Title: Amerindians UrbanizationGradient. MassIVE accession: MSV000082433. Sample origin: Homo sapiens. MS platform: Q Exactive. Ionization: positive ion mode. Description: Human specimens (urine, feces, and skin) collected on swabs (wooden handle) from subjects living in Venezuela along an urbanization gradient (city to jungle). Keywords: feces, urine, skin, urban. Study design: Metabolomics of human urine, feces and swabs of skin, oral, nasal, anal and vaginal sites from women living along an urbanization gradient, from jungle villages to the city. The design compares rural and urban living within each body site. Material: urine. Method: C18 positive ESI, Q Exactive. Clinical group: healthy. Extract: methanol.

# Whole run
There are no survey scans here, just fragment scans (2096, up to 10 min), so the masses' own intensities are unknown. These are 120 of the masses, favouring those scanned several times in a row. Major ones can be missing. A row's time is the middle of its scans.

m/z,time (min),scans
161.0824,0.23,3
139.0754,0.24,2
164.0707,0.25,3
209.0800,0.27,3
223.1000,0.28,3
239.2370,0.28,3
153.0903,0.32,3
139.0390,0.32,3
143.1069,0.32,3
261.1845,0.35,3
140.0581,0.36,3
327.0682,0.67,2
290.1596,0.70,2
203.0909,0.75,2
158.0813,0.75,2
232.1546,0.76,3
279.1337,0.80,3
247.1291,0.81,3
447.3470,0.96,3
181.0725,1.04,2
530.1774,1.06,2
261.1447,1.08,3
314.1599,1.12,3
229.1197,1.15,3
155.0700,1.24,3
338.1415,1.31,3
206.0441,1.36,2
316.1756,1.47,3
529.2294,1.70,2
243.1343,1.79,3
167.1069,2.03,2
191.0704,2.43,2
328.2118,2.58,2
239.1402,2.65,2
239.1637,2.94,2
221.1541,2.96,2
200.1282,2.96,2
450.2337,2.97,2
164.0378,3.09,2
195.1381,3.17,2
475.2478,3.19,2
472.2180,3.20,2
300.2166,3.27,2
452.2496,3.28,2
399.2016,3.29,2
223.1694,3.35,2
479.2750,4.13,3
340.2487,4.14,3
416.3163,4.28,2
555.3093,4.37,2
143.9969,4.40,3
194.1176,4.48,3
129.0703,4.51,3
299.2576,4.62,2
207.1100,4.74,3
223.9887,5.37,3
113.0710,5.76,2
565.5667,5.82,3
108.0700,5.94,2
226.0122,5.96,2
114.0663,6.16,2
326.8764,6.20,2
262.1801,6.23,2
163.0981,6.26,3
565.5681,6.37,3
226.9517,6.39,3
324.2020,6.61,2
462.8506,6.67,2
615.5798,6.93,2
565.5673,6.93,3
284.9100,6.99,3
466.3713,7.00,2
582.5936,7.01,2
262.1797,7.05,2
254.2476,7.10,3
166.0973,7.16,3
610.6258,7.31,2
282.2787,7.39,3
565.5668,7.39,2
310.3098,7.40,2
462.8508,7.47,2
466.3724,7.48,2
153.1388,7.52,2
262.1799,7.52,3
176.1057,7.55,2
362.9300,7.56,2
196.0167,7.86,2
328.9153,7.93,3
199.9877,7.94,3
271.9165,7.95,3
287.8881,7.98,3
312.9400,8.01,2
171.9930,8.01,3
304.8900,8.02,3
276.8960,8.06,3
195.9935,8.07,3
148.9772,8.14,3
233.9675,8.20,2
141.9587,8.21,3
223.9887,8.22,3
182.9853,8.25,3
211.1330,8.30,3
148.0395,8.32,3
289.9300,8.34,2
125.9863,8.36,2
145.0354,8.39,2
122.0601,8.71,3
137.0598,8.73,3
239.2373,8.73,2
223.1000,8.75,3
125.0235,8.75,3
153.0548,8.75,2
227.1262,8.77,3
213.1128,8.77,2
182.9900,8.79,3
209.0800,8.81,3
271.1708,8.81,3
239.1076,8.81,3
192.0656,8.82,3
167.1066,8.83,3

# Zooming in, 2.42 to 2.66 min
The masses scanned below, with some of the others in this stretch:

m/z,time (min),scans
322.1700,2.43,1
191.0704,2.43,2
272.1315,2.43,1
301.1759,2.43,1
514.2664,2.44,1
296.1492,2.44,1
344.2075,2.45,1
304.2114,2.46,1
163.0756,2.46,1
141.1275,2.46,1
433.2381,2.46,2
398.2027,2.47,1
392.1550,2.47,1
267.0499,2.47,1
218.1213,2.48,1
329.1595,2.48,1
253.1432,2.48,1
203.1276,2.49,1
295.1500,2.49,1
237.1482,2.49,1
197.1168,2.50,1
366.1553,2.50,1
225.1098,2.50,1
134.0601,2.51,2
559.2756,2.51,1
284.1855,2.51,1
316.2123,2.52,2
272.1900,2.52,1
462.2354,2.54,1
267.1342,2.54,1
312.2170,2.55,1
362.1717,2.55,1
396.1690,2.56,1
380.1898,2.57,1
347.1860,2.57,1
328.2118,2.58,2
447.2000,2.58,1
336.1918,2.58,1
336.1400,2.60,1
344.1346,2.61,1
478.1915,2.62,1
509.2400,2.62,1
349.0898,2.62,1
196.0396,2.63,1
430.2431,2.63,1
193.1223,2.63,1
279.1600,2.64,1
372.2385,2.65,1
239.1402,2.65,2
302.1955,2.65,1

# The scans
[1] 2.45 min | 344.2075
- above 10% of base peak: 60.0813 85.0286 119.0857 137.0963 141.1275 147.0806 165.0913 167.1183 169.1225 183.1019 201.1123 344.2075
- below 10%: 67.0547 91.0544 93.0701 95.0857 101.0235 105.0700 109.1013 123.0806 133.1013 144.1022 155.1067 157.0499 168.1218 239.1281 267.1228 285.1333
CAR 10:2;O2, C17H29NO6, [M+H]+; acylcarnitine by its class-specific fragments.
Peaks:
60.0813 = C3H10N+
85.0286 = C4H5O2+
91.0544 = C7H7+
93.0701 = C7H9+
95.0857 = C7H11+
109.1013 = C8H13+
119.0857 = C9H11+
137.0963 = C9H13O+
141.1275 = C9H17O+
144.1022 = C7H14NO2+
147.0806 = C10H11O+
157.0499 = C7H9O4+
165.0913 = C10H13O2+
169.1225 = C10H17O2+
183.1019 = C10H15O3+
201.1123 = C10H17O4+
239.1281 = C13H19O4+
267.1228 = C14H19O5+
285.1333 = C14H21O6+ (C3H9N lost)
344.2075 = precursor

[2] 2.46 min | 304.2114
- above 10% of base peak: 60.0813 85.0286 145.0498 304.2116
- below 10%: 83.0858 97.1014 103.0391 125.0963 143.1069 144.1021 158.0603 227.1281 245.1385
[M+H]+ of CAR 8:0;O, C15H29NO5 (rule-based lipid annotation).
Peaks:
60.0813 = C3H10N+
85.0286 = C4H5O2+
97.1014 = C7H13+
103.0391 = C4H7O3+
125.0963 = C8H13O+
145.0498 = C6H9O4+
227.1281 = C12H19O4+
245.1385 = C12H21O5+ (C3H9N lost)
304.2116 = precursor

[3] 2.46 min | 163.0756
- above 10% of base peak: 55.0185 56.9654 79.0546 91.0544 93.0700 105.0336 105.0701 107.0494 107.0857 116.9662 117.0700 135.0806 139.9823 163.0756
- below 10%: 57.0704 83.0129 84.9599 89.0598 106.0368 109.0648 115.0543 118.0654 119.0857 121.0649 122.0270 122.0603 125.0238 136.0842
The ion is C10H11O2+. Possibly formed in the source.
Peaks:
55.0185 = C3H3O+
79.0546 = C6H7+ (C4H4O2 lost)
83.0129 = C4H3O2+ (C6H8 lost)
91.0544 = C7H7+ (C3H4O2 lost)
93.0700 = C7H9+ (C3H2O2 lost)
105.0336 = C7H5O+ (C3H6O lost)
105.0701 = C8H9+ (C2H2O2 lost)
107.0494 = C7H7O+ (C3H4O lost)
107.0857 = C8H11+ (C2O2 lost)
109.0648 = C7H9O+ (C3H2O lost)
115.0543 = C9H7+ (CH4O2 lost)
117.0700 = C9H9+ (CH2O2 lost)
119.0857 = C9H11+ (CO2 lost)
121.0649 = C8H9O+ (C2H2O lost)
135.0806 = C9H11O+ (CO lost)
163.0756 = precursor

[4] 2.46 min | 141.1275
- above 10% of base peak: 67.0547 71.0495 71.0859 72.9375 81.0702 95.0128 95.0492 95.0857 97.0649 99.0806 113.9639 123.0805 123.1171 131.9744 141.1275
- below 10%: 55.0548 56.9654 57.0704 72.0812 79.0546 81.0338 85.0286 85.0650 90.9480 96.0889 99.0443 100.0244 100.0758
The ion is C9H17O+. Possibly formed in the source.
Peaks:
55.0548 = C4H7+ (C5H10O lost)
57.0704 = C4H9+ (C5H8O lost)
67.0547 = C5H7+ (C4H10O lost)
71.0495 = C4H7O+ (C5H10 lost)
71.0859 = C5H11+ (C4H6O lost)
79.0546 = C6H7+
81.0702 = C6H9+ (C3H8O lost)
85.0650 = C5H9O+ (C4H8 lost)
95.0857 = C7H11+ (C2H6O lost)
97.0649 = C6H9O+ (C3H8 lost)
99.0806 = C6H11O+ (C3H6 lost)
123.1171 = C9H15+ (H2O lost)
141.1275 = precursor

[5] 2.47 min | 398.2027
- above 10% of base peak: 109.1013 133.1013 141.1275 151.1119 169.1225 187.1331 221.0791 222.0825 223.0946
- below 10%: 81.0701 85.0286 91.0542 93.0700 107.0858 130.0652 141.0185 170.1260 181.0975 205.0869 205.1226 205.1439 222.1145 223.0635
Ion C16H32NO10+, likely [M+NH4]+ of C16H28O10; structure open.
Peaks:
85.0286 = C4H5O2+
107.0858 = C8H11+
109.1013 = C8H13+
133.1013 = C10H13+
141.0185 = C6H5O4+
141.1275 = C9H17O+
151.1119 = C10H15O+
169.1225 = C10H17O2+
187.1331 = C10H19O3+
205.1439 = C10H21O4+

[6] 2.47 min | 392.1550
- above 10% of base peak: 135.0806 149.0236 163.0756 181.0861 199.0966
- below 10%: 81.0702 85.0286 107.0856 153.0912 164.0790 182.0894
Ion C16H26NO10+, likely [M+NH4]+ of C16H22O10; structure open.
Peaks:
107.0856 = C8H11+
135.0806 = C9H11O+
149.0236 = C8H5O3+
163.0756 = C10H11O2+
181.0861 = C10H13O3+
199.0966 = C10H15O4+
Structure candidates for C16H22O10 [M+NH4]+, most likely first:
13% CC(=CC1C(C(=O)OC2OC(C(=O)O)C(O)C(O)C2O)C1(C)C)C(=O)O
87% other

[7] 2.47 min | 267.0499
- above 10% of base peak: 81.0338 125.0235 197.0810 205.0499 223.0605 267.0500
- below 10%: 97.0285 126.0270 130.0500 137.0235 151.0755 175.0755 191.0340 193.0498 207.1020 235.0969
Best ion formula, uncertain: C12H11O7+.
Peaks:
81.0338 = C5H5O+
125.0235 = C6H5O3+
193.0498 = C10H9O4+ (C2H2O3 lost)
205.0499 = C11H9O4+ (CH2O3 lost)
223.0605 = C11H11O5+ (CO2 lost)
267.0500 = precursor
Structure candidates for C12H10O7 [M+H]+, most likely first:
31% Bifuhalol, Oc1cc(O)c(Oc2cc(O)c(O)c(O)c2)c(O)c1
5% 2-(2,3,5-trihydroxyphenoxy)benzene-1,3,5-triol, Oc1cc(O)c(Oc2cc(O)cc(O)c2O)c(O)c1
4% 5-(3,4,5-trihydroxyphenoxy)benzene-1,2,3-triol, Oc1cc(Oc2cc(O)c(O)c(O)c2)cc(O)c1O
3% O=C(O)c1ccc(COCc2ccc(C(=O)O)o2)o1
57% other

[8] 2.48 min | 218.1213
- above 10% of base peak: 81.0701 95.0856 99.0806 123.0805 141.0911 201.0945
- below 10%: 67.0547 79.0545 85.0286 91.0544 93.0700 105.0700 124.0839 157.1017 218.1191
Best ion formula, uncertain: C10H20NO2S+.
Peaks:
67.0547 = C5H7+
79.0545 = C6H7+
81.0701 = C6H9+
85.0286 = C4H5O2+
95.0856 = C7H11+
99.0806 = C6H11O+
123.0805 = C8H11O+
141.0911 = C8H13O2+ (C2H7NS lost)
201.0945 = C10H17O2S+ (NH3 lost)
218.1191 = precursor

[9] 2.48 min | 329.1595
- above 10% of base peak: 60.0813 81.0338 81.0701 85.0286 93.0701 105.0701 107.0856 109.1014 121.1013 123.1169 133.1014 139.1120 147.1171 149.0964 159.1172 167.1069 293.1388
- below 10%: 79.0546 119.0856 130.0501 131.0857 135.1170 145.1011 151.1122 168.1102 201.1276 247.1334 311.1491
The ion is C16H25O7+.
Peaks:
79.0546 = C6H7+
81.0338 = C5H5O+
81.0701 = C6H9+
85.0286 = C4H5O2+
93.0701 = C7H9+
105.0701 = C8H9+
107.0856 = C8H11+
109.1014 = C8H13+
119.0856 = C9H11+
121.1013 = C9H13+
123.1169 = C9H15+
131.0857 = C10H11+
133.1014 = C10H13+
135.1170 = C10H15+
139.1120 = C9H15O+
145.1011 = C11H13+
147.1171 = C11H15+
149.0964 = C10H13O+
151.1122 = C10H15O+
159.1172 = C12H15+
167.1069 = C10H15O2+
201.1276 = C14H17O+
247.1334 = C15H19O3+
293.1388 = C16H21O5+ (2 H2O lost)
311.1491 = C16H23O6+ (H2O lost)

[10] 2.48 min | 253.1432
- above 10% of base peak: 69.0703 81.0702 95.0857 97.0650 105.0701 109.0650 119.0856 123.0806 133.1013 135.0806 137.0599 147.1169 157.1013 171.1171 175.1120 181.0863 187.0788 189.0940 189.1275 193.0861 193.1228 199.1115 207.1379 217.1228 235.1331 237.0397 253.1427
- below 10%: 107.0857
Ion C14H21O4+, likely [M+H]+ of C14H20O4; structure open.
Peaks:
69.0703 = C5H9+
81.0702 = C6H9+
95.0857 = C7H11+
97.0650 = C6H9O+
105.0701 = C8H9+
107.0857 = C8H11+
109.0650 = C7H9O+
119.0856 = C9H11+
123.0806 = C8H11O+
133.1013 = C10H13+
135.0806 = C9H11O+
137.0599 = C8H9O2+
147.1169 = C11H15+
157.1013 = C12H13+
171.1171 = C13H15+
175.1120 = C12H15O+ (C2H6O3 lost)
181.0863 = C10H13O3+ (C4H8O lost)
189.1275 = C13H17O+ (CH2O2 + H2O lost)
193.0861 = C11H13O3+ (C3H8O lost)
193.1228 = C12H17O2+ (C2H4O2 lost)
199.1115 = C14H15O+ (3 H2O lost)
207.1379 = C13H19O2+ (CH2O2 lost)
217.1228 = C14H17O2+ (2 H2O lost)
235.1331 = C14H19O3+ (H2O lost)
253.1427 = precursor
Structure candidates for C14H20O4 [M+H]+, most likely first:
7% 4-hydroxy-3,5-dimethyl-5-[(E)-3-oxooct-6-enyl]furan-2-one, CC=CCCC(=O)CCC1(C)OC(=O)C(C)=C1O
6% CC1CCCCC2C(=O)C=CC(O)C2CC(=O)O1
87% other

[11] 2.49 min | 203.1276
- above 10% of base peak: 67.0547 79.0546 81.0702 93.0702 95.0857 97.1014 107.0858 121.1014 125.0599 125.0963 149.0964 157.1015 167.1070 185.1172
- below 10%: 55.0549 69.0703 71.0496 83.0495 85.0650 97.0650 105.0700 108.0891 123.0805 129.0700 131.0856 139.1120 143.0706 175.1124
Ion C10H19O4+, likely [M+H]+ of C10H18O4; structure open.
Peaks:
55.0549 = C4H7+
67.0547 = C5H7+
69.0703 = C5H9+
71.0496 = C4H7O+
79.0546 = C6H7+
81.0702 = C6H9+
83.0495 = C5H7O+
85.0650 = C5H9O+
93.0702 = C7H9+
95.0857 = C7H11+
97.0650 = C6H9O+
97.1014 = C7H13+
105.0700 = C8H9+
107.0858 = C8H11+
121.1014 = C9H13+
123.0805 = C8H11O+
125.0599 = C7H9O2+
125.0963 = C8H13O+ (C2H6O3 lost)
131.0856 = C10H11+
139.1120 = C9H15O+ (CH2O2 + H2O lost)
143.0706 = C7H11O3+ (C3H8O lost)
149.0964 = C10H13O+ (3 H2O lost)
167.1070 = C10H15O2+ (2 H2O lost)
185.1172 = C10H17O3+ (H2O lost)

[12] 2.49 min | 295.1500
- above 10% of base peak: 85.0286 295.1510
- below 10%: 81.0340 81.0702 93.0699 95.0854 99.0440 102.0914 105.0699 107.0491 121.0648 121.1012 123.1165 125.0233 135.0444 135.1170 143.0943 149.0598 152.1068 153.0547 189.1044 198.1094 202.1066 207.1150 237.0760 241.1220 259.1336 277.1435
Best ion formula, uncertain: C14H24NaO5+. Another ion of the same compound would help confirm this.
Peaks:
81.0340 = C5H5O+
81.0702 = C6H9+
85.0286 = C4H5O2+
93.0699 = C7H9+
95.0854 = C7H11+
99.0440 = C5H7O2+
105.0699 = C8H9+
107.0491 = C7H7O+
121.0648 = C8H9O+
121.1012 = C9H13+
123.1165 = C9H15+
125.0233 = C6H5O3+
135.0444 = C8H7O2+
135.1170 = C10H15+
149.0598 = C9H9O2+
153.0547 = C8H9O3+
295.1510 = precursor

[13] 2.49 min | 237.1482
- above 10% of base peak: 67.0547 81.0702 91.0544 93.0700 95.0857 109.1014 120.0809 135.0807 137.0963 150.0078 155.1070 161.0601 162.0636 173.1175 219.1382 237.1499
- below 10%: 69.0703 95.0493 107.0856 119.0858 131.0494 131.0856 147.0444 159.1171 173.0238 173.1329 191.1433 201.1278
Neutral losses: H2O to 219.1382. Formula candidates: C14H21O3+ 0.85. Under C14H21O3+: peaks explained: 219.1382 C14H19O2+, 201.1278 C14H17O+, 191.1433 C13H19O+, 173.1329 C13H17+, 173.1175 C9H17O3+, 159.1171 C12H15+, 155.1070 C9H15O2+, 137.0963 C9H13O+, 135.0807 C9H11O+, 131.0856 C10H11+, 119.0858 C9H11+, 109.1014 C8H13+, 107.0856 C8H11+, 95.0857 C7H11+, 95.0493 C6H7O+, 93.0700 C7H9+, 91.0544 C7H7+, 81.0702 C6H9+, 69.0703 C5H9+, 67.0547 C5H7+. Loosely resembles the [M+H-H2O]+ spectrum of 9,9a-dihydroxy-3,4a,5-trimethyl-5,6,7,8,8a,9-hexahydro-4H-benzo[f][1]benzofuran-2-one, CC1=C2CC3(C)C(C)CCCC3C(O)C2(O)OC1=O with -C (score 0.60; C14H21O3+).

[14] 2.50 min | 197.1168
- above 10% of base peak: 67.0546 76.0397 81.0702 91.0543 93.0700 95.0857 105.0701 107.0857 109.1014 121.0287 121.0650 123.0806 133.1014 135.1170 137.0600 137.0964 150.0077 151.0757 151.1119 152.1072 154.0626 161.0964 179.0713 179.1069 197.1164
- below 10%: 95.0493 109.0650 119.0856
The ion is C11H17O3+.
Peaks:
67.0546 = C5H7+
81.0702 = C6H9+
91.0543 = C7H7+
93.0700 = C7H9+
95.0493 = C6H7O+
95.0857 = C7H11+
105.0701 = C8H9+ (C3H8O3 lost)
107.0857 = C8H11+ (C3H6O3 lost)
109.0650 = C7H9O+ (C4H8O2 lost)
109.1014 = C8H13+ (C3H4O3 lost)
119.0856 = C9H11+ (C2H6O3 lost)
121.0650 = C8H9O+ (C3H8O2 lost)
123.0806 = C8H11O+ (C3H6O2 lost)
133.1014 = C10H13+ (CH2O2 + H2O lost)
135.1170 = C10H15+ (CH2O3 lost)
137.0600 = C8H9O2+ (C3H8O lost)
137.0964 = C9H13O+ (C2H4O2 lost)
151.0757 = C9H11O2+ (C2H6O lost)
151.1119 = C10H15O+ (CH2O2 lost)
154.0626 = C8H10O3+•
161.0964 = C11H13O+ (2 H2O lost)
179.1069 = C11H15O2+ (H2O lost)
197.1164 = precursor
Structure candidates for C11H16O3 [M+H]+, most likely first:
18% Loliolide, CC1(C)CC(O)CC2(C)OC(=O)C=C12
82% other

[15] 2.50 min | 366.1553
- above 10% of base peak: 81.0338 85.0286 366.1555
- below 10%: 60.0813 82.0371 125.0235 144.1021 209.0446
The ion is C18H24NO7+.
Peaks:
60.0813 = C3H10N+
81.0338 = C5H5O+
85.0286 = C4H5O2+
125.0235 = C6H5O3+
366.1555 = precursor

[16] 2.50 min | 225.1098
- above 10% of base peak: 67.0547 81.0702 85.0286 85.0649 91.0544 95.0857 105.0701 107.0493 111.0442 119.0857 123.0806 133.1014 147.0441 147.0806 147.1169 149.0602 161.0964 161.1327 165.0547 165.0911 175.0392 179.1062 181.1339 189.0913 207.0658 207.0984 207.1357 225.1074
Comes out with scan 11, and together they fit one molecule, C10H18O4, as [M+H]+ there and [M+Na]+ here. Going by this scan only: Neutral losses: H2O to 207.0984. Low-mass fragments fit 95.0857 C7H11+, 85.0649 C5H9O+, 85.0286 C4H5O2+, 81.0702 C6H9+, 67.0547 C5H7+.

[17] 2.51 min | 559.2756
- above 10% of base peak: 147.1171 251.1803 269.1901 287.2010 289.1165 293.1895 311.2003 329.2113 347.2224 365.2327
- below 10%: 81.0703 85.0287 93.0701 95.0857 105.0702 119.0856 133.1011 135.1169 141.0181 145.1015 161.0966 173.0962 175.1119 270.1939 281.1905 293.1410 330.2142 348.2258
Ion C27H43O12+, likely [M+H]+ of C27H42O12; structure open. Class: Steroids and steroid derivatives.
Peaks:
81.0703 = C6H9+
85.0287 = C4H5O2+
93.0701 = C7H9+
95.0857 = C7H11+
105.0702 = C8H9+
119.0856 = C9H11+
133.1011 = C10H13+
135.1169 = C10H15+
141.0181 = C6H5O4+
145.1015 = C11H13+
147.1171 = C11H15+
161.0966 = C11H13O+
173.0962 = C12H13O+
175.1119 = C12H15O+
251.1803 = C19H23+
269.1901 = C19H25O+
281.1905 = C20H25O+
287.2010 = C19H27O2+
293.1895 = C21H25O+
329.2113 = C21H29O3+
347.2224 = C21H31O4+
365.2327 = C21H33O5+

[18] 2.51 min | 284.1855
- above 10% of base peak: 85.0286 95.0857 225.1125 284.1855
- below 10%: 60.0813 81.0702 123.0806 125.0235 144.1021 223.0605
CAR 8:2, C15H25NO4, [M+H]+; acylcarnitine by its class-specific fragments.
Peaks:
60.0813 = C3H10N+
85.0286 = C4H5O2+
95.0857 = C7H11+
123.0806 = C8H11O+
125.0235 = C6H5O3+
225.1125 = C12H17O4+ (C3H9N lost)
284.1855 = precursor

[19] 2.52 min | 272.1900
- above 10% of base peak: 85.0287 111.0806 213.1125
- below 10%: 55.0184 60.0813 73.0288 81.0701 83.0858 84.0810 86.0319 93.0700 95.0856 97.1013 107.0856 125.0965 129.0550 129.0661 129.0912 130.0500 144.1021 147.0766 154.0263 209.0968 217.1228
Low-mass fragments fit 84.0810 C5H10N+, 60.0813 C3H10N+.

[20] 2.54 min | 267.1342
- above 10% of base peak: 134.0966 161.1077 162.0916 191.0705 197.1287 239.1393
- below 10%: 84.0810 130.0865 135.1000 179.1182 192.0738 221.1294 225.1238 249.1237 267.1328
Ion C13H19N2O4+, likely [M+H]+ of C13H18N2O4; structure open.
Peaks:
134.0966 = C9H12N+
161.1077 = C10H13N2+
162.0916 = C10H12NO+
191.0705 = C11H11O3+ (C2H8N2O lost)
197.1287 = C10H17N2O2+ (C3H2O2 lost)
225.1238 = C11H17N2O3+ (C2H2O lost)
239.1393 = C12H19N2O3+ (CO lost)
267.1328 = precursor
Structure candidates for C13H18N2O4 [M+H]+, most likely first:
19% CC(=O)NC(CCCCn1cccc1C=O)C(=O)O (in silico)
81% other

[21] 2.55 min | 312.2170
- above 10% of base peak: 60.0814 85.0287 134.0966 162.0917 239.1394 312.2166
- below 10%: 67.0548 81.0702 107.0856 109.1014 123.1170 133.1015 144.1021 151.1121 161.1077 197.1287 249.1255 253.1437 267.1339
CAR 10:2, C17H29NO4, [M+H]+; acylcarnitine by its class-specific fragments. The chain is known only by its carbons and double bonds.
Peaks:
60.0814 = C3H10N+
81.0702 = C6H9+
85.0287 = C4H5O2+
109.1014 = C8H13+
133.1015 = C10H13+
134.0966 = C9H12N+
151.1121 = C10H15O+
162.0917 = C10H12NO+
253.1437 = C14H21O4+ (C3H9N lost)
312.2166 = precursor

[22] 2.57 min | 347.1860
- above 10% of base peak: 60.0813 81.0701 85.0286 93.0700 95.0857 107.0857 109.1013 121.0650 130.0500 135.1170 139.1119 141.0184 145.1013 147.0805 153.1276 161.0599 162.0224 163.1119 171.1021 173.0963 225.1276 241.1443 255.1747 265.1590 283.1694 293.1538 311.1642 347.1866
The ion is C20H27O5+.
Peaks:
81.0701 = C6H9+
85.0286 = C4H5O2+
93.0700 = C7H9+
95.0857 = C7H11+
107.0857 = C8H11+
109.1013 = C8H13+
121.0650 = C8H9O+
135.1170 = C10H15+
139.1119 = C9H15O+
141.0184 = C6H5O4+
145.1013 = C11H13+
147.0805 = C10H11O+
153.1276 = C10H17O+
161.0599 = C10H9O2+
163.1119 = C11H15O+
171.1021 = C9H15O3+
173.0963 = C12H13O+
225.1276 = C16H17O+
241.1443 = C13H21O4+
255.1747 = C18H23O+ (C2H4O4 lost)
265.1590 = C19H21O+
283.1694 = C19H23O2+ (CH2O2 + H2O lost)
293.1538 = C20H21O2+ (3 H2O lost)
311.1642 = C20H23O3+ (2 H2O lost)
347.1866 = precursor

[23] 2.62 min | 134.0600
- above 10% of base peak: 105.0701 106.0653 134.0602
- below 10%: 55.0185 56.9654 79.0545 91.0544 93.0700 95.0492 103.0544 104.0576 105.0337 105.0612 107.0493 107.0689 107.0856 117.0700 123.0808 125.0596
Ion C8H8NO+, likely [M+H]+ of C8H7NO; structure open.
Peaks:
55.0185 = C3H3O+ (C5H5N lost)
79.0545 = C6H7+ (C2HNO lost)
91.0544 = C7H7+ (HNCO lost)
95.0492 = C6H7O+ (C2HN lost)
105.0337 = C7H5O+ (CH3N lost)
106.0653 = C7H8N+ (CO lost)
134.0602 = precursor
Structure candidates for C8H7NO [M+H]+, most likely first:
39% 2-Oxindole, O=C1Cc2ccccc2N1
15% Isoindolin-1-one, OC1=NCc2ccccc21
46% other

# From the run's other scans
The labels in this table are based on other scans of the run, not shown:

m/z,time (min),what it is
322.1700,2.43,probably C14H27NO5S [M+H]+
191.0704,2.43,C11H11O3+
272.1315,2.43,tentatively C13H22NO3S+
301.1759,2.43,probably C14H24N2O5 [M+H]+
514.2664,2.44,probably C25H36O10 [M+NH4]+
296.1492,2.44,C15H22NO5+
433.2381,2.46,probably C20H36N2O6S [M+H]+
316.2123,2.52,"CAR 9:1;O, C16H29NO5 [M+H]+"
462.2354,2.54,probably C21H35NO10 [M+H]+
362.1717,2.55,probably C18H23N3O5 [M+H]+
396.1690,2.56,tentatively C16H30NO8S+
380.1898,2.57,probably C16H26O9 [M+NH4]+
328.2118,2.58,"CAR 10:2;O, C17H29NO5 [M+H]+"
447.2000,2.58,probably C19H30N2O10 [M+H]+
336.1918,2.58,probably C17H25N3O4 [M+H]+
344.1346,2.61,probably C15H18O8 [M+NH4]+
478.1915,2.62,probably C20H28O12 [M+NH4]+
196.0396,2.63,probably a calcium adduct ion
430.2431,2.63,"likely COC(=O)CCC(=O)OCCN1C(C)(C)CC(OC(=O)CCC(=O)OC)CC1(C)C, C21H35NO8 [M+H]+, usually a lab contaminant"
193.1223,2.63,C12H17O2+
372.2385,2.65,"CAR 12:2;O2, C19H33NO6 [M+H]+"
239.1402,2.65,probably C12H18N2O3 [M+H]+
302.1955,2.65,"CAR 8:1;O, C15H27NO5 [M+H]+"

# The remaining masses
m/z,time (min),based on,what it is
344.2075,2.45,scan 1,"CAR 10:2;O2, C17H29NO6 [M+H]+"
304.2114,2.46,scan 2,"CAR 8:0;O, C15H29NO5 [M+H]+"
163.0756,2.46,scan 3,C10H11O2+
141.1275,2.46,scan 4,C9H17O+
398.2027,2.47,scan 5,probably C16H28O10 [M+NH4]+
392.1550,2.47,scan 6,probably C16H22O10 [M+NH4]+
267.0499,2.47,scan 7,tentatively C12H11O7+
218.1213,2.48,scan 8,tentatively C10H20NO2S+
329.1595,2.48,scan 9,C16H25O7+
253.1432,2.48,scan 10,probably C14H20O4 [M+H]+
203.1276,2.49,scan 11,probably C10H18O4 [M+H]+
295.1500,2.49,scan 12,tentatively C14H24NaO5+
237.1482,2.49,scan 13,unknown
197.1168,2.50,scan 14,C11H17O3+
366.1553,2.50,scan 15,C18H24NO7+
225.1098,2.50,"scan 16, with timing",probably [M+Na]+ of the molecule that gives 203.1276 (C10H18O4)
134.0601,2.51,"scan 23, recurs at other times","probably C8H7NO [M+H]+ (perhaps background, or a peak's tail)"
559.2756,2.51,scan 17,probably C27H42O12 [M+H]+
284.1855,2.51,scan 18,"CAR 8:2, C15H25NO4 [M+H]+"
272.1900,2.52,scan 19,unknown
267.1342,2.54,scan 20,probably C13H18N2O4 [M+H]+
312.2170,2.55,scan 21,"CAR 10:2, C17H29NO4 [M+H]+"
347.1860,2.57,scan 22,C20H27O5+
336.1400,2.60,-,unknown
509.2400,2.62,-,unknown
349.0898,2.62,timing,probably [M+Na]+ of the molecule that gives 344.1346 (C15H18O8)
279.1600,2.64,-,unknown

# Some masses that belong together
- At 2.49 min, 2 masses probably come from one molecule, C10H18O4: 203.1276 [M+H]+ and 225.1098 [M+Na]+.
- At 2.61 min, 2 masses probably come from one molecule, C15H18O8: 344.1346 [M+NH4]+ and 349.0898 [M+Na]+.